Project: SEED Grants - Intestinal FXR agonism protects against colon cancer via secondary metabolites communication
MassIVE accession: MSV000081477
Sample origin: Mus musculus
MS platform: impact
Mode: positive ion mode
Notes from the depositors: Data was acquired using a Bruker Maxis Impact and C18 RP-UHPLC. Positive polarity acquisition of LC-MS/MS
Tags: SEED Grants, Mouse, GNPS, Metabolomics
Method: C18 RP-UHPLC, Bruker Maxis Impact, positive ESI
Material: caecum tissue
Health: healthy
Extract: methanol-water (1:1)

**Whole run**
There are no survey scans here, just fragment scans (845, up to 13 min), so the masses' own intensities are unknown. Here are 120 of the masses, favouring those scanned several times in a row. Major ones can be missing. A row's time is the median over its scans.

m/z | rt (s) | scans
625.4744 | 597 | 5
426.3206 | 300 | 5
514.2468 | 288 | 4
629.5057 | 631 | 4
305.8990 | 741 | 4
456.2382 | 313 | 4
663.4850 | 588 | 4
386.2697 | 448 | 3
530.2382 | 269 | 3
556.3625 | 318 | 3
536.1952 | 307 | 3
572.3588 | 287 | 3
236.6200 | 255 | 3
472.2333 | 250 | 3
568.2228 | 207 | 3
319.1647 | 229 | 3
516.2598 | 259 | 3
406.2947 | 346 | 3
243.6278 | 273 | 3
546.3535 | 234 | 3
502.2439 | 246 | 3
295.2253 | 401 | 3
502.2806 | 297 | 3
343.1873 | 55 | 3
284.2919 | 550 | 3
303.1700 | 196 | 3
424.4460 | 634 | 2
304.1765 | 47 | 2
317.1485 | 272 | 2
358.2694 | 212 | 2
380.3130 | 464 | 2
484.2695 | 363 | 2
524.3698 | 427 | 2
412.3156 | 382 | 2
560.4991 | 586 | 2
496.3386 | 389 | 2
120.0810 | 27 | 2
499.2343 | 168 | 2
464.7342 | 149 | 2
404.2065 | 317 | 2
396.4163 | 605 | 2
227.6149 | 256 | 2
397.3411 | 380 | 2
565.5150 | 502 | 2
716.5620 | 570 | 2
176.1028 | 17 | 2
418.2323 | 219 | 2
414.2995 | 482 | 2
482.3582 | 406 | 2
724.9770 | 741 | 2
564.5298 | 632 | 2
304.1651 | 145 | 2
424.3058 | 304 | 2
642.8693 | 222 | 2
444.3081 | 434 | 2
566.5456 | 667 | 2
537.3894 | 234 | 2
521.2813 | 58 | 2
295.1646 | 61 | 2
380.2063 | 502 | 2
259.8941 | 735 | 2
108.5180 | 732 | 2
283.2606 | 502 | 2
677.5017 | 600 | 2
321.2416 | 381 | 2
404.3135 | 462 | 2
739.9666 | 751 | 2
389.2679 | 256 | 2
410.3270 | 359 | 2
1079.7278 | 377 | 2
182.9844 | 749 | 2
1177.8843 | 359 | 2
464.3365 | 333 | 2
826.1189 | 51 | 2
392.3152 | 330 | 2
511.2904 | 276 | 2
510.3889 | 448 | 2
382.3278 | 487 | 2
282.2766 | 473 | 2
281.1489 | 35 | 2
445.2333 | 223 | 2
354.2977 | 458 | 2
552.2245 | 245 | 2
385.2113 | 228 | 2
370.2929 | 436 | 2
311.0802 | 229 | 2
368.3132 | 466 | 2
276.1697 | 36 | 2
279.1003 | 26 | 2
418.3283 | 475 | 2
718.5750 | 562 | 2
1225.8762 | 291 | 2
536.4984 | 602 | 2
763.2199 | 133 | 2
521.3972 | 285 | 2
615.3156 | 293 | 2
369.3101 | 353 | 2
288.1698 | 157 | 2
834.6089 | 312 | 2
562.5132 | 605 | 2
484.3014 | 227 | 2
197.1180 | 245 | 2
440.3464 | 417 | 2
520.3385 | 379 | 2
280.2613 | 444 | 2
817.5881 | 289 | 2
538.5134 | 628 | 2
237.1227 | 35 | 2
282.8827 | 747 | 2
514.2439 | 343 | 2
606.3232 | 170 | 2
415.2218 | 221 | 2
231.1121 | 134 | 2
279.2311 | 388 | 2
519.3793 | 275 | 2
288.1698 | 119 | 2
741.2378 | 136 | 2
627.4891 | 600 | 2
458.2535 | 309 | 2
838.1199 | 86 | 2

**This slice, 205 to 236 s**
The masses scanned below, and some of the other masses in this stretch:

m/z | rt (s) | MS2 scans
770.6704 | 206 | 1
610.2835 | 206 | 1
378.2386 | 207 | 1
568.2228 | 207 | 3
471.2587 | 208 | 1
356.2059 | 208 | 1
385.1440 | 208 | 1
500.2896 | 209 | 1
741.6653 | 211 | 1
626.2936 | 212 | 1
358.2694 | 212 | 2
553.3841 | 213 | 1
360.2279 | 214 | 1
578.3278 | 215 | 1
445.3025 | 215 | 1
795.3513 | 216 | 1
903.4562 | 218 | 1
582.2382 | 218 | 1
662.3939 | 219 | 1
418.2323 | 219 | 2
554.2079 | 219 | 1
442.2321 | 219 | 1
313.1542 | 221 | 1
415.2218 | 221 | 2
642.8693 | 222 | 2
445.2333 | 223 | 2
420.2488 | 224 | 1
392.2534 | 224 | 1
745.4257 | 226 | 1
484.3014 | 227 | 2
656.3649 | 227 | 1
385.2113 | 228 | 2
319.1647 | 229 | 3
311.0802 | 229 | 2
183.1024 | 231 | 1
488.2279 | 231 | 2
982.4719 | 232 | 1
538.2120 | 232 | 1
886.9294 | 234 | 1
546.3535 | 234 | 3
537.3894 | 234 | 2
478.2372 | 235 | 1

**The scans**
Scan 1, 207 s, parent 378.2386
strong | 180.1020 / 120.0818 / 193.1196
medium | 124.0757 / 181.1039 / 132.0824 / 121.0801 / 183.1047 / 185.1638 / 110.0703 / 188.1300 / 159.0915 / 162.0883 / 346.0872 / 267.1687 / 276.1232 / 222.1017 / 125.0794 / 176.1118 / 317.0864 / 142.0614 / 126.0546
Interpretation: Likely formula C20H31N3O4 ([M+H]+, ion C20H32N3O4+). This scan alone may not settle the call.
Candidates for C20H31N3O4 [M+H]+, with the chance of each:
Phe-Val-Ile, CCC(C)C(NC(=O)C(NC(=O)C(N)Cc1ccccc1)C(C)C)C(=O)O (19%)
Phe-Ile-Val, CCC(C)C(NC(=O)C(N)Cc1ccccc1)C(=O)NC(C(=O)O)C(C)C (5%)
Phe-Val-Leu, CC(C)CC(NC(=O)C(NC(=O)C(N)Cc1ccccc1)C(C)C)C(=O)O (4%)
Val-Phe-Ile, CCC(C)C(NC(=O)C(Cc1ccccc1)NC(=O)C(N)C(C)C)C(=O)O (4%)
something else (68%)
Fragment ions:
276.1232 C15H18NO4+ (C5H14N2 lost)
267.1687 C14H23N2O3+ (C6H9NO lost)
185.1638 C10H21N2O+ (C10H11NO3 lost)
180.1020 C10H14NO2+ (C10H18N2O2 lost)
159.0915 C10H11N2+
142.0614 C5H8N3O2+
126.0546 C6H8NO2+
124.0757 C7H10NO+
120.0818 C8H10N+
110.0703 C5H8N3+

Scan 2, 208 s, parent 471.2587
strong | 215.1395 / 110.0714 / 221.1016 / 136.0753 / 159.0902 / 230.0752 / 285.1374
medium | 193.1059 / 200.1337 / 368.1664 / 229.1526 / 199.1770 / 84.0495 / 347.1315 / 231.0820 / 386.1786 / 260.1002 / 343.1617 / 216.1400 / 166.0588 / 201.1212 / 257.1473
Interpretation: Ion formula probably C20H35N6O7+. This spectrum alone may not be enough to confirm it.
Fragment ions:
347.1315 C11H19N6O7+ (C9H16 lost)
285.1374 C8H21N4O7+ (C12H14N2 lost)
215.1395 C10H19N2O3+
159.0902 C10H11N2+
136.0753 C8H10NO+
110.0714 C5H8N3+

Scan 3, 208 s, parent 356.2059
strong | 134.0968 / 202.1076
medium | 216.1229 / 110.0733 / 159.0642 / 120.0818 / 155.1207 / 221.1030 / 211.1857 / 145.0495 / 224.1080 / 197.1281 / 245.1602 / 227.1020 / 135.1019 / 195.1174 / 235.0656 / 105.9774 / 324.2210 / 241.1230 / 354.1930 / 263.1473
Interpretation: Ranked ion formulas (unconfirmed): C18H30NO6+, score 0.55. Under C18H30NO6+: fragments: 263.1473 C12H23O6+, 241.1230 C16H17O2+, 224.1080 C15H14NO+, 221.1030 C9H17O6+, 216.1229 C10H18NO4+, 202.1076 C9H16NO4+, 195.1174 C15H15+, 159.0642 C7H11O4+, 145.0495 C6H9O4+.

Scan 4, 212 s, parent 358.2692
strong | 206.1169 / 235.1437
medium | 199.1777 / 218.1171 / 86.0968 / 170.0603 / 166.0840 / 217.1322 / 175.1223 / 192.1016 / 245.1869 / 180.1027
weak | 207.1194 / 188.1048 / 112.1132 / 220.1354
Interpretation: Ion formula probably C18H36N3O4+. Some main peaks are unassigned, so the spectrum may be mixed.

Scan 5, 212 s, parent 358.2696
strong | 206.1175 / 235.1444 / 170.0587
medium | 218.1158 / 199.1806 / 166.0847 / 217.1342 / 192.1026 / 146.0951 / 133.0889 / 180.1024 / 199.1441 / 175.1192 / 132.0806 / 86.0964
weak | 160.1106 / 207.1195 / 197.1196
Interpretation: Ion formula probably C18H36N3O4+. Some main peaks are unassigned, so the spectrum may be mixed.

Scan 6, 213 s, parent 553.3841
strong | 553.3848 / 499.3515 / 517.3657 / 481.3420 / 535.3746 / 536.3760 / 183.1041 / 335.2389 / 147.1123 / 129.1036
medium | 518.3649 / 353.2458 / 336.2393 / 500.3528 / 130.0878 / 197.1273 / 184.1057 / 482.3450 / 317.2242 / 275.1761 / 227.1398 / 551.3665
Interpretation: Likely formula C30H52N2O7 ([M+H]+, ion C30H53N2O7+). Class: Steroids and steroid derivatives.
Candidates for C30H52N2O7 [M+H]+, with the chance of each:
CC(CCC(=O)NC(CCCCN)C(=O)O)C1CCC2C3C(O)C(O)C4CC(O)CCC4(C)C3CC(O)C12C (in silico) (10%)
CC(CCC(=O)NC(CCCCN)C(=O)O)C1CCC2C3C(O)CC4CC(O)CC(O)C4(C)C3CC(O)C12C (in silico) (4%)
something else (86%)
Fragment ions:
553.3848 C30H53N2O7+ (precursor)
535.3746 C30H51N2O6+ (H2O lost)
517.3657 C30H49N2O5+ (2 H2O lost)
499.3515 C30H47N2O4+ (3 H2O lost)
481.3420 C30H45N2O3+
353.2458 C19H33N2O4+
336.2393 C16H34NO6+
335.2389 C17H35O6+
317.2242 C19H29N2O2+
227.1398 C11H19N2O3+
197.1273 C10H17N2O2+
147.1123 C6H15N2O2+

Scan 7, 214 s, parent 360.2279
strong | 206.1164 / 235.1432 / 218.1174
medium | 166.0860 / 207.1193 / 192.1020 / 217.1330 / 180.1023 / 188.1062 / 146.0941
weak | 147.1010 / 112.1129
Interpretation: Ion formula probably C20H30N3O3+.
Fragment ions:
235.1432 C13H19N2O2+ (C7H11NO lost)
218.1174 C13H16NO2+ (C7H14N2O lost)
217.1330 C13H17N2O+ (C7H13NO2 lost)
206.1164 C12H16NO2+ (C8H14N2O lost)
192.1020 C11H14NO2+ (C9H16N2O lost)
188.1062 C12H14NO+ (C8H16N2O2 lost)
180.1023 C10H14NO2+ (C10H16N2O lost)
166.0860 C9H12NO2+ (C11H18N2O lost)
147.1010 C7H15O3+
112.1129 C7H14N+

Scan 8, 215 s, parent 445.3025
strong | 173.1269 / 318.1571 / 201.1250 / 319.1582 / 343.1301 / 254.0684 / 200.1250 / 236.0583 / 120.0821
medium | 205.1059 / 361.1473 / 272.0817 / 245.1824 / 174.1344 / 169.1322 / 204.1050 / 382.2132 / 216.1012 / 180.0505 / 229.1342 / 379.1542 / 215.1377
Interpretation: No annotation.

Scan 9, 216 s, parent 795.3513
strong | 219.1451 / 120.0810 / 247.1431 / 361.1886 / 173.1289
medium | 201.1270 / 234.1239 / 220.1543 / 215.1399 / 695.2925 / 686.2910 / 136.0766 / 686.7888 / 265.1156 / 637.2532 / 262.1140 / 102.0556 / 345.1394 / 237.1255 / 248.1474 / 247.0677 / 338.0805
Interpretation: By mass alone: 120.0810 C8H10N+, 102.0556 C4H8NO2+. Often a marker: 120.0810 (phenylalanine immonium); isomers are possible.

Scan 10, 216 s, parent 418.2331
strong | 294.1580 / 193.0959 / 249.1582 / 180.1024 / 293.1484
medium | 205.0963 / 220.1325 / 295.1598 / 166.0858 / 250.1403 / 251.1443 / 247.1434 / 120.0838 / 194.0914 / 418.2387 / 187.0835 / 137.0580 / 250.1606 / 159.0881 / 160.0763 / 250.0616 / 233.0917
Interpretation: Ranked ion formulas (unconfirmed): C20H37NO6P+, score 0.37; C22H32N3O5+, score 0.13.

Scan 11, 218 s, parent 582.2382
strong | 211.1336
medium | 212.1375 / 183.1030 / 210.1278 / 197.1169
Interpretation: Ion formula probably C27H37N5NaO6S+. This ion alone may not settle the call.
Fragment ions:
211.1336 C12H19O3+
197.1169 C11H17O3+

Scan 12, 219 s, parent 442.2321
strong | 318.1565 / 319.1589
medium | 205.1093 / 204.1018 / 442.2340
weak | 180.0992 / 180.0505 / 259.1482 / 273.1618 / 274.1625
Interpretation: Ion formula probably C24H32N3O5+. This scan alone may not settle the call.
Fragment ions:
442.2340 C24H32N3O5+ (precursor)
274.1625 C13H24NO5+ (C11H8N2 lost)
259.1482 C20H19+ (C4H13N3O5 lost)
204.1018 C12H14NO2+

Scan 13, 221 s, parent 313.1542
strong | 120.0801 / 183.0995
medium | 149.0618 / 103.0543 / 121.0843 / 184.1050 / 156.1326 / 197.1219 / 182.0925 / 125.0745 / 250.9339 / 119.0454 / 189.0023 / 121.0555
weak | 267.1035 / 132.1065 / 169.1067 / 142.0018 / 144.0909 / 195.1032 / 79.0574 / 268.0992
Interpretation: Likely formula C18H20N2O3 ([M+H]+, ion C18H21N2O3+). Class: Carboxylic acids and derivatives.
Candidates for C18H20N2O3 [M+H]+, with the chance of each:
Phe-Phe, NC(Cc1ccccc1)C(=O)NC(Cc1ccccc1)C(=O)O (40%)
Cc1ccc(NC(=O)NC(Cc2ccccc2)C(=O)O)cc1C (4%)
something else (56%)
Fragment ions:
267.1035 C17H15O3+ (CH6N2 lost)
183.0995 C10H15O3+ (C8H6N2 lost)
120.0801 C8H10N+ (C10H11NO3 lost)
119.0454 C3H7N2O3+ (C15H14 lost)
103.0543 C8H7+

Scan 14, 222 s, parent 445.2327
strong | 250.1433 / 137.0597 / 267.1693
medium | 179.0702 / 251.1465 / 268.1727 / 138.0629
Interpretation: Tentatively JBIR-94, COc1cc(CCC(=O)NCCCCNC(=O)CCc2ccc(O)c(OC)c2)ccc1O (C24H32N2O6, [M+H]+). Class: Phenols.
Candidates for C24H32N2O6 [M+H]+, with the chance of each:
JBIR-94, COc1cc(CCC(=O)NCCCCNC(=O)CCc2ccc(O)c(OC)c2)ccc1O (67%)
something else (33%)
Fragment ions:
267.1693 C14H23N2O3+ (C10H10O3 lost)
250.1433 C14H20NO3+ (C10H13NO3 lost)
179.0702 C10H11O3+
137.0597 C8H9O2+

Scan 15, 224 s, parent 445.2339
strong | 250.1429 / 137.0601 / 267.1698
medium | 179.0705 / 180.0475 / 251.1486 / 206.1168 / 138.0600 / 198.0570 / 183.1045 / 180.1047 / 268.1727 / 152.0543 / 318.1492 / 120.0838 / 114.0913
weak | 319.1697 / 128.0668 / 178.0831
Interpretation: Tentatively JBIR-94, COc1cc(CCC(=O)NCCCCNC(=O)CCc2ccc(O)c(OC)c2)ccc1O (C24H32N2O6, [M+H]+). Class: Phenols.
Candidates for C24H32N2O6 [M+H]+, with the chance of each:
JBIR-94, COc1cc(CCC(=O)NCCCCNC(=O)CCc2ccc(O)c(OC)c2)ccc1O (57%)
COc1ccc(CCC(=O)NCCCCNC(=O)CCc2ccc(OC)c(O)c2)cc1O (in silico) (3%)
something else (40%)
Fragment ions:
319.1697 C22H23O2+
318.1492 C21H20NO2+
267.1698 C14H23N2O3+ (C10H10O3 lost)
250.1429 C14H20NO3+ (C10H13NO3 lost)
206.1168 C12H16NO2+
179.0705 C10H11O3+
152.0543 C4H10NO5+
137.0601 C8H9O2+
114.0913 C6H12NO+

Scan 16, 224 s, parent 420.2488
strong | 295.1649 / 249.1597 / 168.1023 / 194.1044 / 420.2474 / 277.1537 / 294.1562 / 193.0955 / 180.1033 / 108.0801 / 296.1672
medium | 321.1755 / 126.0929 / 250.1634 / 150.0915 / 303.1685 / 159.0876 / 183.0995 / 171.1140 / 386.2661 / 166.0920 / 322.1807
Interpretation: Ion formula probably C22H34N3O5+.
Fragment ions:
420.2474 C22H34N3O5+ (precursor)
322.1807 C21H24NO2+
303.1685 C17H23N2O3+ (C5H11NO2 lost)
295.1649 C15H23N2O4+ (C7H11NO lost)
277.1537 C15H21N2O3+ (C7H13NO2 lost)
249.1597 C14H21N2O2+ (C8H13NO3 lost)
193.0955 C10H13N2O2+
171.1140 C8H15N2O2+
168.1023 C9H14NO2+
150.0915 C9H12NO+
108.0801 C7H10N+

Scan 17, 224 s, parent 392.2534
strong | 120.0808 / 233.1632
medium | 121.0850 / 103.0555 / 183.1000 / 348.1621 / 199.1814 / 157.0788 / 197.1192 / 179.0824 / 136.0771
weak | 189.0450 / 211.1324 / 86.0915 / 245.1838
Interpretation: Likely formula C21H33N3O4 ([M+H]+, ion C21H34N3O4+). Class: Polypeptides.
Candidates for C21H33N3O4 [M+H]+, with the chance of each:
Phe-Ile-Ile, CCC(C)C(NC(=O)C(NC(=O)C(N)Cc1ccccc1)C(C)CC)C(=O)O (10%)
Phe-Leu-Ile, CCC(C)C(NC(=O)C(CC(C)C)NC(=O)C(N)Cc1ccccc1)C(=O)O (9%)
something else (81%)
Fragment ions:
245.1838 C12H25N2O3+ (C9H9NO lost)
233.1632 C14H21N2O+ (C7H13NO3 lost)
211.1324 C12H19O3+ (C9H15N3O lost)
199.1814 C11H23N2O+ (C10H11NO3 lost)
183.1000 C10H15O3+
179.0824 C9H11N2O2+
120.0808 C8H10N+
103.0555 C8H7+

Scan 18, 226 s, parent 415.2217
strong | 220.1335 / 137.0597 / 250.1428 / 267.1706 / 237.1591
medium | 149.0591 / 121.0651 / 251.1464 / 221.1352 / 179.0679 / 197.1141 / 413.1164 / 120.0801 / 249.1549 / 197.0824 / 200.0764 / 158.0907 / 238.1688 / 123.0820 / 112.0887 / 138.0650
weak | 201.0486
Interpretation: Likely formula C23H30N2O5 ([M+H]+, ion C23H31N2O5+). Class: Phenols.
Candidates for C23H30N2O5 [M+H]+, with the chance of each:
COc1cc(CCC(=O)NCCCCNC(=O)CCc2ccc(O)cc2)ccc1O (in silico) (20%)
something else (80%)
Fragment ions:
267.1706 C14H23N2O3+ (C9H8O2 lost)
250.1428 C14H20NO3+ (C9H11NO2 lost)
237.1591 C13H21N2O2+ (C10H10O3 lost)
220.1335 C13H18NO2+ (C10H13NO3 lost)
201.0486 C7H9N2O5+
197.1141 C6H17N2O5+
149.0591 C9H9O2+
137.0597 C8H9O2+
121.0651 C8H9O+
120.0801 C8H10N+

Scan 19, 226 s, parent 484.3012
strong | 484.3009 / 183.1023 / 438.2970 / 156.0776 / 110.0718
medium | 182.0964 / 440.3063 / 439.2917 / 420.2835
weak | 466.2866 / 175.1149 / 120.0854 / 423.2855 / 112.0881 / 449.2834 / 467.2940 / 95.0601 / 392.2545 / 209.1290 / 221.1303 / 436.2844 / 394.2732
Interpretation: Ranked ion formulas (unconfirmed): C24H42N3O7+, score 0.58. The first would be C24H41N3O7 as [M+H]+. Under C24H42N3O7+: fragment formulas: 466.2866 C24H40N3O6+, 440.3063 C23H42N3O5+, 438.2970 C23H40N3O5+, 423.2855 C23H39N2O5+, 420.2835 C23H38N3O4+, 392.2545 C21H34N3O4+, 221.1303 C17H17+, 209.1290 C11H17N2O2+, 183.1023 C10H15O3+, 182.0964 C13H12N+, 110.0718 C5H8N3+, 95.0601 C5H7N2+. Losses from the precursor: CH2O2 to 438.2970, CH2O2 + H2O to 420.2835.

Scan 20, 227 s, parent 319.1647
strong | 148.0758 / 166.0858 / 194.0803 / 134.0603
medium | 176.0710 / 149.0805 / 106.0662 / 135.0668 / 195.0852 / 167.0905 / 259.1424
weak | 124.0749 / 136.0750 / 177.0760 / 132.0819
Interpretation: Likely formula C17H22N2O4 ([M+H]+, ion C17H23N2O4+).
Fragment ions:
259.1424 C15H19N2O2+ (C2H4O2 lost)
194.0803 C10H12NO3+ (C7H11NO lost)
176.0710 C10H10NO2+ (C7H13NO2 lost)
166.0858 C9H12NO2+ (C8H11NO2 lost)
148.0758 C9H10NO+ (C8H13NO3 lost)
136.0750 C8H10NO+ (C9H13NO3 lost)
134.0603 C8H8NO+ (C9H15NO3 lost)
132.0819 C9H10N+ (C8H13NO4 lost)
124.0749 C7H10NO+ (C10H13NO3 lost)
106.0662 C7H8N+

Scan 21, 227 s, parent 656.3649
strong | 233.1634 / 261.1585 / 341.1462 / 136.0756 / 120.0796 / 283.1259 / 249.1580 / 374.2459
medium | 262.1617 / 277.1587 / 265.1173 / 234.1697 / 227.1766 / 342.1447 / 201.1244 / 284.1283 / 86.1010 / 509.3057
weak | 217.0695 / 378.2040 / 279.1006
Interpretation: Likely formula C34H49N5O8 ([M+H]+, ion C34H50N5O8+).
Candidates for C34H49N5O8 [M+H]+, with the chance of each:
CC(C)CC(NC(=O)C(N)Cc1ccccc1)C(=O)NC(CC(C)C)C(=O)NC(Cc1ccc(O)cc1)C(=O)NC(C(=O)O)C(C)O (in silico) (8%)
CCC(C)C(NC(=O)C(CC(C)C)NC(=O)C(N)Cc1ccccc1)C(=O)NC(Cc1ccc(O)cc1)C(=O)NC(C(=O)O)C(C)O (in silico) (3%)
something else (89%)
Fragment ions:
509.3057 C28H45O8+ (C6H5N5 lost)
279.1006 C18H15O3+
277.1587 C20H21O+
265.1173 C13H17N2O4+
261.1585 C15H21N2O2+
249.1580 C14H21N2O2+
233.1634 C14H21N2O+
201.1244 C9H17N2O3+
136.0756 C8H10NO+
120.0796 C8H10N+

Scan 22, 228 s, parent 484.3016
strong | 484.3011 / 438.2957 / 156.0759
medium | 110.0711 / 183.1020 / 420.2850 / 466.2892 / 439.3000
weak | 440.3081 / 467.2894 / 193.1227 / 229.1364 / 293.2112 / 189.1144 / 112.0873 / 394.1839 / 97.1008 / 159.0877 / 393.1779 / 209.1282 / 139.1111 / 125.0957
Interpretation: Ranked ion formulas (unconfirmed): C24H42N3O7+, score 0.46. Losses from the precursor: H2O to 466.2892, CH2O2 to 438.2957, CH2O2 + H2O to 420.2850. By mass alone: 97.1008 C7H13+.

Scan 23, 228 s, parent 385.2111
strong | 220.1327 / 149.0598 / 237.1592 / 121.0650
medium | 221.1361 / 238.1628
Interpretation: The ion is C22H29N2O4+.
Fragment ions:
237.1592 C13H21N2O2+ (C9H8O2 lost)
220.1327 C13H18NO2+ (C9H11NO2 lost)
149.0598 C9H9O2+
121.0650 C8H9O+

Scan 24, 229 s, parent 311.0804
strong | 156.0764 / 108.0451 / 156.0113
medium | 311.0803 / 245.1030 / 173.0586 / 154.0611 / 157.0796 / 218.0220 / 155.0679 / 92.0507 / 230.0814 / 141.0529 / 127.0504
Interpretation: [M+H]+ of C12H14N4O4S, probably Sulfadimethoxine, COc1cc(NS(=O)(=O)c2ccc(N)cc2)nc(OC)n1. Class: Benzene and substituted derivatives.
Candidates for C12H14N4O4S [M+H]+, with the chance of each:
Sulfadimethoxine, COc1cc(NS(=O)(=O)c2ccc(N)cc2)nc(OC)n1 (78%)
sulphamoprine, COc1cc(OC)nc(NS(=O)(=O)c2ccc(N)cc2)n1 (9%)
Sulfadoxine, COc1ncnc(NS(=O)(=O)c2ccc(N)cc2)c1OC (5%)
something else (8%)
Fragment ions:
311.0803 C12H15N4O4S+ (precursor)
245.1030 C12H13N4O2+ (H2O2S lost)
218.0220 C6H8N3O4S+ (piece *S(=O)(=O)Nc1cc(OC)nc(OC)n1)
156.0764 C6H10N3O2+ (piece *Nc1cc(OC)nc(OC)n1)
156.0113 C6H6NO2S+ (piece *S(=O)(=O)c1ccc(N)cc1)
154.0611 C6H8N3O2+ (piece *Nc1cc(OC)nc(OC)n1)
127.0504 C5H7N2O2+ (C7H8N2O2S lost)
108.0451 C6H6NO+
92.0507 C6H6N+ (piece *c1ccc(N)cc1)

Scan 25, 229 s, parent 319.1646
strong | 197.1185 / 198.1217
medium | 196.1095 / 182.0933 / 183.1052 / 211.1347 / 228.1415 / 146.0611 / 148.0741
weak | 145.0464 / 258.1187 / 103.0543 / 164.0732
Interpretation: Likely formula C17H22N2O4 ([M+H]+, ion C17H23N2O4+). This scan alone may not settle the call.
Fragment ions:
197.1185 C11H17O3+ (C6H6N2O lost)
148.0741 C9H10NO+ (C8H13NO3 lost)
146.0611 C9H8NO+ (C8H15NO3 lost)
103.0543 C8H7+

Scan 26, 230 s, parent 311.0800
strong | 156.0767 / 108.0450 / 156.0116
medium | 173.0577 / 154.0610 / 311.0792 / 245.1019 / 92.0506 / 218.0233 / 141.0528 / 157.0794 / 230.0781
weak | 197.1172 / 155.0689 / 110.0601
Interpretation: [M+H]+ of C12H14N4O4S, probably Sulfadimethoxine, COc1cc(NS(=O)(=O)c2ccc(N)cc2)nc(OC)n1. Class: Benzene and substituted derivatives.
Candidates for C12H14N4O4S [M+H]+, with the chance of each:
Sulfadimethoxine, COc1cc(NS(=O)(=O)c2ccc(N)cc2)nc(OC)n1 (78%)
sulphamoprine, COc1cc(OC)nc(NS(=O)(=O)c2ccc(N)cc2)n1 (9%)
Sulfadoxine, COc1ncnc(NS(=O)(=O)c2ccc(N)cc2)c1OC (5%)
something else (8%)
Fragment ions:
311.0792 C12H15N4O4S+ (precursor)
245.1019 C12H13N4O2+ (H2O2S lost)
218.0233 C6H8N3O4S+ (piece *S(=O)(=O)Nc1cc(OC)nc(OC)n1)
156.0767 C6H10N3O2+ (piece *Nc1cc(OC)nc(OC)n1)
156.0116 C6H6NO2S+ (piece *S(=O)(=O)c1ccc(N)cc1)
155.0689 C8H11O3+ (C4H4N4OS lost)
154.0610 C6H8N3O2+ (piece *Nc1cc(OC)nc(OC)n1)
110.0601 C6H8NO+
108.0450 C6H6NO+
92.0506 C6H6N+ (piece *c1ccc(N)cc1)

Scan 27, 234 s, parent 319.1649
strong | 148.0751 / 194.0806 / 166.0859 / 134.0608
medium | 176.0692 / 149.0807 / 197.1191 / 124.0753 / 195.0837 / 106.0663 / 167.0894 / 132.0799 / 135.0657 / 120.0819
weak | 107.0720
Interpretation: Likely formula C17H22N2O4 ([M+H]+, ion C17H23N2O4+).
Fragment ions:
194.0806 C10H12NO3+ (C7H11NO lost)
176.0692 C10H10NO2+ (C7H13NO2 lost)
166.0859 C9H12NO2+ (C8H11NO2 lost)
148.0751 C9H10NO+ (C8H13NO3 lost)
134.0608 C8H8NO+ (C9H15NO3 lost)
132.0799 C9H10N+ (C8H13NO4 lost)
124.0753 C7H10NO+ (C10H13NO3 lost)
120.0819 C8H10N+ (C9H13NO4 lost)
106.0663 C7H8N+

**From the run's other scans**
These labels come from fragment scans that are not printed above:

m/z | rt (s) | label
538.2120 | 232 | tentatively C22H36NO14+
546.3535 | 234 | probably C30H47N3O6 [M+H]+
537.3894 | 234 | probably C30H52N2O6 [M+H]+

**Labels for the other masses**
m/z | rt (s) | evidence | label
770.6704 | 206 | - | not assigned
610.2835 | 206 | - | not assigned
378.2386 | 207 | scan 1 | probably C20H31N3O4 [M+H]+
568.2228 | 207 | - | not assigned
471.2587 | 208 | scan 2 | tentatively C20H35N6O7+
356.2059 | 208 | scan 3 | not assigned
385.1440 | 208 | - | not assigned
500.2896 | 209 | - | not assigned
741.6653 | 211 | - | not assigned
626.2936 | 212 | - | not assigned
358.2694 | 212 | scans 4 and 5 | tentatively C18H36N3O4+ (the spectrum may be mixed)
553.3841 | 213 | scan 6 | probably C30H52N2O7 [M+H]+
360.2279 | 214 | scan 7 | tentatively C20H30N3O3+
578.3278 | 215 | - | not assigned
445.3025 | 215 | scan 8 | not assigned
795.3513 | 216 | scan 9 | not assigned
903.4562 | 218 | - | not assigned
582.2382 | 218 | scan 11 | tentatively C27H37N5NaO6S+
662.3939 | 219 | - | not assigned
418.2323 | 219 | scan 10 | not assigned
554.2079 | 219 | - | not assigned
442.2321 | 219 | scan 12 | tentatively C24H32N3O5+
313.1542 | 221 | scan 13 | probably C18H20N2O3 [M+H]+
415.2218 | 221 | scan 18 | probably C23H30N2O5 [M+H]+
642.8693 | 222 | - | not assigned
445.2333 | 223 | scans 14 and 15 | tentatively JBIR-94, C24H32N2O6 [M+H]+
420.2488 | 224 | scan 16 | tentatively C22H34N3O5+
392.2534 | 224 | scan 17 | probably C21H33N3O4 [M+H]+
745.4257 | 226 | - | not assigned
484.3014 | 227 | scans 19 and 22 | not assigned
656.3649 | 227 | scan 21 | probably C34H49N5O8 [M+H]+
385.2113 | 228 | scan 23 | C22H29N2O4+
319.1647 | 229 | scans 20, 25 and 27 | probably C17H22N2O4 [M+H]+
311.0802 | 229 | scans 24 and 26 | likely Sulfadimethoxine, C12H14N4O4S [M+H]+, often an added standard
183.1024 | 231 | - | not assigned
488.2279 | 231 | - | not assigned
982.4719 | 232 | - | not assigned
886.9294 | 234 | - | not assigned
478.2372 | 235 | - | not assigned